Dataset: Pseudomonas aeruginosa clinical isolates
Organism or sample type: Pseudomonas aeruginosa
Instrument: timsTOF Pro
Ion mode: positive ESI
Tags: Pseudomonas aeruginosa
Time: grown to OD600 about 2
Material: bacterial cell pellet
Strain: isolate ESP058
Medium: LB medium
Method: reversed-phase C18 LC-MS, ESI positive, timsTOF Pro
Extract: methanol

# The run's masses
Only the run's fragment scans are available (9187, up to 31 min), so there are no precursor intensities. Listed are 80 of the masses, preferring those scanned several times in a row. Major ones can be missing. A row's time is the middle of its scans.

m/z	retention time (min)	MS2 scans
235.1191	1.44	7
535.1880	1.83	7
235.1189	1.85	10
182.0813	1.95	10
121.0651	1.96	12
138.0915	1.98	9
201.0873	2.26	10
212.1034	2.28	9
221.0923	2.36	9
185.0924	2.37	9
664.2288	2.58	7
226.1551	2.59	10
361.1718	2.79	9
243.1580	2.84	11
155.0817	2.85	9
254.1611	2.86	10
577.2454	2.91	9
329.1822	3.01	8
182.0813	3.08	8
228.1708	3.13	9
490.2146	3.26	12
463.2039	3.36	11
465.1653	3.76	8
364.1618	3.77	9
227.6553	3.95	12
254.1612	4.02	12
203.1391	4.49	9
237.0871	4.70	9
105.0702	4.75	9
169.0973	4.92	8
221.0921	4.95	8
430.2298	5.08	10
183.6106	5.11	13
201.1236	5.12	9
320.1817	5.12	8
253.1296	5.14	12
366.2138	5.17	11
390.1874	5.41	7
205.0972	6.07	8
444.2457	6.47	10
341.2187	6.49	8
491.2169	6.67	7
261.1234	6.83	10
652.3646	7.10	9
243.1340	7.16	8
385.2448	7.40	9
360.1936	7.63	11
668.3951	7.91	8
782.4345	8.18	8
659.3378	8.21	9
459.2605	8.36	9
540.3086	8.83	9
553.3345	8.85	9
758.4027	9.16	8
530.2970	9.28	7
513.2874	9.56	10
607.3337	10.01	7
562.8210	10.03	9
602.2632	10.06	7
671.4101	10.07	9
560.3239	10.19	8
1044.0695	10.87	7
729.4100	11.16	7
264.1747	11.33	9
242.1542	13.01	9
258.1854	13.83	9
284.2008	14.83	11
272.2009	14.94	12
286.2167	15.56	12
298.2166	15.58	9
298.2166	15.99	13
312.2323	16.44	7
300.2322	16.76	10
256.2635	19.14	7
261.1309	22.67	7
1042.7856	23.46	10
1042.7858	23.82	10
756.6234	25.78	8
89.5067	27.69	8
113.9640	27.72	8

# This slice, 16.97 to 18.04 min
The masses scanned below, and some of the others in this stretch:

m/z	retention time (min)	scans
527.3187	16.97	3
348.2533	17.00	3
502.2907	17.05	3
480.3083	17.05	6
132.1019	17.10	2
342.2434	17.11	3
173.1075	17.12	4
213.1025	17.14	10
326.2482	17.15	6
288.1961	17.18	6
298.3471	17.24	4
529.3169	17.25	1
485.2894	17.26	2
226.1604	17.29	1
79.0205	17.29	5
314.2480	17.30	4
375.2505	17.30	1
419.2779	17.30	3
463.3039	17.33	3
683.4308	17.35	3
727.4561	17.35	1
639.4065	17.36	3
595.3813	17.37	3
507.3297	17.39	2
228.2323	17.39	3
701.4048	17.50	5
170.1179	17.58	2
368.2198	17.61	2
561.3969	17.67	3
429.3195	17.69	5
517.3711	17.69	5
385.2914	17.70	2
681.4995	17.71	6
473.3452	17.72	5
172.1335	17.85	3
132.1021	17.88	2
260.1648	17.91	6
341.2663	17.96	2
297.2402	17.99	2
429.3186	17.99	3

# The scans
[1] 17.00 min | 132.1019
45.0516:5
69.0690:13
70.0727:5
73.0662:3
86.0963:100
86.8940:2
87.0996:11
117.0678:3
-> [M+H]+ of C6H13NO2; probably Isoleucine, CCC(C)C(N)C(=O)O or a near isomer. Likely class: Carboxylic acids and derivatives. A better scan would help confirm this.
Annotated peaks: 69.0690 C5H9+ (CH5NO2 lost); 86.0963 C5H12N+ (CH2O2 lost)

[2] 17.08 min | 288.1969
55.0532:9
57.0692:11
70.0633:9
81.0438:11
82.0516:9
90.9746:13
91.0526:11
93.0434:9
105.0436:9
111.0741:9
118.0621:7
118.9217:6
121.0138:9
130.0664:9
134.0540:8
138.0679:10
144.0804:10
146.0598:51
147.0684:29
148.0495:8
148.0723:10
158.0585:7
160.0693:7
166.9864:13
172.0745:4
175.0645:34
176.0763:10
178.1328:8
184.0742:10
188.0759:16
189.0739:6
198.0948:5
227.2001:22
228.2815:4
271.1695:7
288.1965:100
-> Tentative composition C18H26NO2+.

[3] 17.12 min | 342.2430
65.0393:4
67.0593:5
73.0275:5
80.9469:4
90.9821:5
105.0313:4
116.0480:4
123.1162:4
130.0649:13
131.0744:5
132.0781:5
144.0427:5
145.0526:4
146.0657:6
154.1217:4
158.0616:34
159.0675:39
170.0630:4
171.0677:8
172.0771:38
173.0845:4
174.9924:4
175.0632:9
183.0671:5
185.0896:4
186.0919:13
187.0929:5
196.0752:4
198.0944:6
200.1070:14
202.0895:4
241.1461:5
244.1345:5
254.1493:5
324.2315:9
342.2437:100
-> The ion is C22H32NO2+. A better scan would help confirm this.

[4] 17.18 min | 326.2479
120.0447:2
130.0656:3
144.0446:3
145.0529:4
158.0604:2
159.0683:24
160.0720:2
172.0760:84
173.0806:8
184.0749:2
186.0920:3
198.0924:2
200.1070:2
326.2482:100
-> C22H32NO+; most likely C22H31NO as [M+H]+. No structure assigned. Likely class: Quinolines and derivatives.
Annotated peaks: 130.0656 C9H8N+; 159.0683 C10H9NO+•; 172.0760 C11H10NO+; 326.2482 C22H32NO+ (precursor)

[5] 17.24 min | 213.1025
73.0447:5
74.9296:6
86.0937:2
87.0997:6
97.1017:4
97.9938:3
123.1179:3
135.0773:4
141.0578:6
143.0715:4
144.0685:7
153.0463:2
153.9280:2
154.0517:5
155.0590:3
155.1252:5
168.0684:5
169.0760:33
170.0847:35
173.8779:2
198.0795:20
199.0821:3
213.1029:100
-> Likely Harmine, COc1ccc2c(c1)[nH]c1c(C)nccc12 (C13H12N2O, [M+H]+). Likely class: Harmala alkaloids.
Possible structures for C13H12N2O [M+H]+ (probability): Harmine, COc1ccc2c(c1)[nH]c1c(C)nccc12: 82%; something else: 18%
Annotated peaks: 141.0578 C10H7N+•; 144.0685 C9H8N2+•; 168.0684 C11H8N2+•; 169.0760 C11H9N2+ (C2H4O lost); 170.0847 C11H10N2+•; 198.0795 C12H10N2O+•; 213.1029 C13H13N2O+ (precursor)

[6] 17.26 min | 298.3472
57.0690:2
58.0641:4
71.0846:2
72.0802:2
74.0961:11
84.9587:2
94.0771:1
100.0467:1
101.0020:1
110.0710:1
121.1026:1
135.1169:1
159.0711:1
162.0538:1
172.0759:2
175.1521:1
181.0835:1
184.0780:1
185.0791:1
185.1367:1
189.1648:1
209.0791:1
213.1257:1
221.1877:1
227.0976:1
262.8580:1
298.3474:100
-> The ion is C20H44N+. Likely class: Organonitrogen compounds.
Annotated peaks: 57.0690 C4H9+; 72.0802 C4H10N+; 74.0961 C4H12N+; 298.3474 C20H44N+ (precursor)

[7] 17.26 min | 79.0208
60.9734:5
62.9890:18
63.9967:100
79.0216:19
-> The ion is C2H7OS+. A better scan would help confirm this.

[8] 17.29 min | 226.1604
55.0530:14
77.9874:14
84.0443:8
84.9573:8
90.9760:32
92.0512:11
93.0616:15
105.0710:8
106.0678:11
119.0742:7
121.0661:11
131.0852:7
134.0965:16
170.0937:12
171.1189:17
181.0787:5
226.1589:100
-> The ion is C16H20N+. A better scan would help confirm this.

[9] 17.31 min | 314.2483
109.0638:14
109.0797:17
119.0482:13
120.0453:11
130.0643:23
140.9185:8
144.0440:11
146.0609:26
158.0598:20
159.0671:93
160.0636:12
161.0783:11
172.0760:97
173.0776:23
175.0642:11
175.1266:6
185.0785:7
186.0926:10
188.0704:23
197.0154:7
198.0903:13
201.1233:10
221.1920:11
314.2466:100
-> C21H32NO+; most likely C21H31NO as [M+H]+. No structure assigned. Likely class: Quinolines and derivatives. A better scan would help confirm this.
Possible structures for C21H31NO [M+H]+ (probability): 2-Dodecyl-1H-quinolin-4-one, CCCCCCCCCCCCc1cc(=O)c2ccccc2[nH]1: 26%; 6-dodecylquinolin-8-ol, CCCCCCCCCCCCc1cc(O)c2ncccc2c1: 3%; something else: 71%
Annotated peaks: 120.0453 C7H6NO+; 130.0643 C9H8N+; 144.0440 C9H6NO+; 146.0609 C9H8NO+; 158.0598 C10H8NO+; 159.0671 C10H9NO+•; 172.0760 C11H10NO+; 314.2466 C21H32NO+ (precursor)

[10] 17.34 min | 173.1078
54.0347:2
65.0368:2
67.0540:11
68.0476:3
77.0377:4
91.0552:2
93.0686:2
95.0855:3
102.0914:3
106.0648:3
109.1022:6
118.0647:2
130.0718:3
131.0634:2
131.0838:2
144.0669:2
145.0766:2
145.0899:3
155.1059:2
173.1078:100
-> The ion is C11H13N2+. A better scan would help confirm this.

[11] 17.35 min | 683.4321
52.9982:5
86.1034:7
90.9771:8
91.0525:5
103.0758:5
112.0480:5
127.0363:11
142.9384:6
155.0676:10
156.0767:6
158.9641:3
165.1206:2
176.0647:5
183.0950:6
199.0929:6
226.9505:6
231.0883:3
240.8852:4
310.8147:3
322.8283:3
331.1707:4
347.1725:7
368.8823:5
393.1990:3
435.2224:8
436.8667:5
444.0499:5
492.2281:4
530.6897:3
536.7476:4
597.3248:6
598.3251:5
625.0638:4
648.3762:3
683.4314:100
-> Small ions: 156.0767 C6H10N3O2+, 103.0758 C5H11O2+. Formula: undetermined. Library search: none.

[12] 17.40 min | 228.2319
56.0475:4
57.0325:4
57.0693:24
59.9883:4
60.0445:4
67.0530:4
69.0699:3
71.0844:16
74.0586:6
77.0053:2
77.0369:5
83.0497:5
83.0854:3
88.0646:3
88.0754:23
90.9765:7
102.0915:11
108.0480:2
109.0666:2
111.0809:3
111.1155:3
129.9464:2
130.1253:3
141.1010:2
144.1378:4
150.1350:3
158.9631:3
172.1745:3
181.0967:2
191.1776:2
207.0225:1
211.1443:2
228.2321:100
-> Tentatively Tetradecanamide, CCCCCCCCCCCCCC(N)=O or a related isomer (C14H29NO, [M+H]+).
Annotated peaks: 57.0693 C4H9+; 60.0445 C2H6NO+; 69.0699 C5H9+; 83.0497 C5H7O+; 83.0854 C6H11+; 88.0754 C4H10NO+; 102.0915 C5H12NO+; 111.0809 C7H11O+; 144.1378 C8H18NO+ (C6H12 lost); 228.2321 C14H30NO+ (precursor)

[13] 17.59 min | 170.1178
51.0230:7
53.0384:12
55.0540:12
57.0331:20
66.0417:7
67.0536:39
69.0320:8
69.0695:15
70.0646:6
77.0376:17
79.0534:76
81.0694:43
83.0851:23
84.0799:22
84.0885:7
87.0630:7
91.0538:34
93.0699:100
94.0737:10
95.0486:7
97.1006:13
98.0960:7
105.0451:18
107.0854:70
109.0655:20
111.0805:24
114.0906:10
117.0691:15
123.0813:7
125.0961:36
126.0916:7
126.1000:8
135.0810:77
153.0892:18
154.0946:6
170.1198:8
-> The ion is C9H16NO2+.
Annotated peaks: 51.0230 C4H3+; 53.0384 C4H5+; 55.0540 C4H7+; 57.0331 C3H5O+; 67.0536 C5H7+; 69.0695 C5H9+; 70.0646 C4H8N+; 79.0534 C6H7+ (C3H9NO2 lost); 81.0694 C6H9+ (C3H7NO2 lost); 83.0851 C6H11+ (C3H5NO2 lost); 84.0799 C5H10N+ (C4H6O2 lost); 91.0538 C7H7+; 93.0699 C7H9+ (C2H7NO2 lost); 95.0486 C6H7O+ (C3H9NO lost); 97.1006 C7H13+ (C2H3NO2 lost); 98.0960 C6H12N+ (C3H4O2 lost); 107.0854 C8H11+ (CH5NO2 lost); 109.0655 C7H9O+ (C2H7NO lost); 111.0805 C7H11O+ (C2H5NO lost); 114.0906 C6H12NO+ (C3H4O lost); 117.0691 C9H9+ (2 H2O + NH3 lost); 123.0813 C8H11O+ (CH5NO lost); 125.0961 C8H13O+ (CH3NO lost); 126.0916 C7H12NO+ (C2H4O lost); 135.0810 C9H11O+ (H2O + NH3 lost)

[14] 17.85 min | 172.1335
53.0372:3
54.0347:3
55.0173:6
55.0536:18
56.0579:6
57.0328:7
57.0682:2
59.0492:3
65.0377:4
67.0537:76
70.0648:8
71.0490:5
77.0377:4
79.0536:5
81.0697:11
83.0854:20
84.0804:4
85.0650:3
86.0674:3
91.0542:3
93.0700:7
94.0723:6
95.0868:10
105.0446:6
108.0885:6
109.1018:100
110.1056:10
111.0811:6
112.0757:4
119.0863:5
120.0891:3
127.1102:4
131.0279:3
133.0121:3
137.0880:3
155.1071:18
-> The ion is C9H18NO2+.
Annotated peaks: 55.0173 C3H3O+; 55.0536 C4H7+; 57.0328 C3H5O+; 67.0537 C5H7+; 71.0490 C4H7O+; 77.0377 C6H5+; 79.0536 C6H7+; 81.0697 C6H9+ (C3H9NO2 lost); 83.0854 C6H11+ (C3H7NO2 lost); 93.0700 C7H9+; 109.1018 C8H13+ (CH5NO2 lost); 111.0811 C7H11O+ (C2H7NO lost); 119.0863 C9H11+ (2 H2O + NH3 lost); 155.1071 C9H15O2+ (NH3 lost)

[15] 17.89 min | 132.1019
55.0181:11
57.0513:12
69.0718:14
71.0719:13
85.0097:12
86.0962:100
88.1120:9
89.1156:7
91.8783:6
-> C6H14NO2+; most likely C6H13NO2 as [M+H]+. No structure assigned. Likely class: Carboxylic acids and derivatives.
Possible structures for C6H13NO2 [M+H]+ (probability): Leucine, CC(C)CC(N)C(=O)O: 34%; Norleucine, CCCCC(N)C(=O)O: 4%; Isoleucine, CCC(C)C(N)C(=O)O: 4%; something else: 58%
Annotated peaks: 55.0181 C3H3O+; 86.0962 C5H12N+ (CH2O2 lost); 88.1120 C5H14N+ (CO2 lost)

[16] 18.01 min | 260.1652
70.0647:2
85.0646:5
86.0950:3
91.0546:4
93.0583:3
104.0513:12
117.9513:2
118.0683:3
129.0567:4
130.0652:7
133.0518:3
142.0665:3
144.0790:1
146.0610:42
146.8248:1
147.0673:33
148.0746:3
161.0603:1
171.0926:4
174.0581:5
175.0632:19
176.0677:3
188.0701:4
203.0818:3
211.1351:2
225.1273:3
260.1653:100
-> Tentative: 2-heptyl-3-hydroxy-4(1H)-Quinolone (C16H21NO2, [M+H]+), CCCCCCCc1[nH]c2ccccc2c(=O)c1O, or a close isomer. (Organoheterocyclic compounds / Quinolines and derivatives).
Annotated peaks: 130.0652 C9H8N+; 146.0610 C9H8NO+; 147.0673 C9H9NO+•; 175.0632 C10H9NO2+•; 188.0701 C11H10NO2+ (C5H12 lost); 260.1653 C16H22NO2+ (precursor)

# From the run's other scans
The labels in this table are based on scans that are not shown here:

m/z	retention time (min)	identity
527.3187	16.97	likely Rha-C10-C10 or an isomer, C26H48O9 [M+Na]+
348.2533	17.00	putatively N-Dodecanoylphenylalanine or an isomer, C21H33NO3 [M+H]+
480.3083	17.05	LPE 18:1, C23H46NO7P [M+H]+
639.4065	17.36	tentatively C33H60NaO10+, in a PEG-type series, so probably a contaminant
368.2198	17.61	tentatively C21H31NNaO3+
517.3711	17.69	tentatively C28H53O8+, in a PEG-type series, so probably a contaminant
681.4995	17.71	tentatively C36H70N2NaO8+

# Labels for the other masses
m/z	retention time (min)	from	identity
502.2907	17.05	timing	probably [M+Na]+ of the molecule that gives 480.3083 (LPE 18:1)
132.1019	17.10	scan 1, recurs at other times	likely Isoleucine or an isomer, C6H13NO2 [M+H]+ (perhaps background, or a peak's tail)
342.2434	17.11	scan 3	probably C22H32NO2+
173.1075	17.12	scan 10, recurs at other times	probably C11H13N2+ (perhaps background, or a peak's tail)
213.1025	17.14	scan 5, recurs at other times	likely Harmine, C13H12N2O [M+H]+ (perhaps background, or a peak's tail)
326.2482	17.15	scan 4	probably C22H31NO [M+H]+
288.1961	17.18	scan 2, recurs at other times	tentatively C18H26NO2+ (perhaps background, or a peak's tail)
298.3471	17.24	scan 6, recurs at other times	C20H44N+ (perhaps background, or a peak's tail)
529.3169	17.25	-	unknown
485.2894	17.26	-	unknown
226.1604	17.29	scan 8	probably C16H20N+
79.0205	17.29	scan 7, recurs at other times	probably C2H7OS+ (perhaps background, or a peak's tail)
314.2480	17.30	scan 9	probably C21H31NO [M+H]+
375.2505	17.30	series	likely an ethoxylated polymer, in a series with steps of C2H4O
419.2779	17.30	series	likely an ethoxylated polymer, in a series with steps of C2H4O
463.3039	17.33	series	likely an ethoxylated polymer, in a series with steps of C2H4O
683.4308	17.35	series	likely an ethoxylated polymer, in a series with steps of C2H4O
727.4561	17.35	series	likely an ethoxylated polymer, in a series with steps of C2H4O
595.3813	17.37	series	likely an ethoxylated polymer, in a series with steps of C2H4O
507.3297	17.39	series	likely an ethoxylated polymer, in a series with steps of C2H4O
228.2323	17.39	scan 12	tentatively Tetradecanamide or an isomer, C14H29NO [M+H]+, usually a lab contaminant
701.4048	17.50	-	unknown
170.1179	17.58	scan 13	C9H16NO2+
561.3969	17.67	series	likely an ethoxylated polymer, in a series with steps of C2H4O
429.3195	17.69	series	likely an ethoxylated polymer, in a series with steps of C2H4O
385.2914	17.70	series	likely an ethoxylated polymer, in a series with steps of C2H4O
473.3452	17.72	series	likely an ethoxylated polymer, in a series with steps of C2H4O
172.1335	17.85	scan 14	C9H18NO2+
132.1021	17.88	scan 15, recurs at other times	probably C6H13NO2 [M+H]+ (perhaps background, or a peak's tail)
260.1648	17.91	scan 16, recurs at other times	tentatively 2-heptyl-3-hydroxy-4(1H)-Quinolone or an isomer, C16H21NO2 [M+H]+ (perhaps background, or a peak's tail)
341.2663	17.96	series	likely an ethoxylated polymer, in a series with steps of C2H4O
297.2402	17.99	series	likely an ethoxylated polymer, in a series with steps of C2H4O
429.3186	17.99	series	likely an ethoxylated polymer, in a series with steps of C2H4O

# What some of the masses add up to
- At 17.05 min, 2 masses probably come from one molecule, LPE 18:1 (C23H46NO7P): 480.3083 [M+H]+ and 502.2907 [M+Na]+.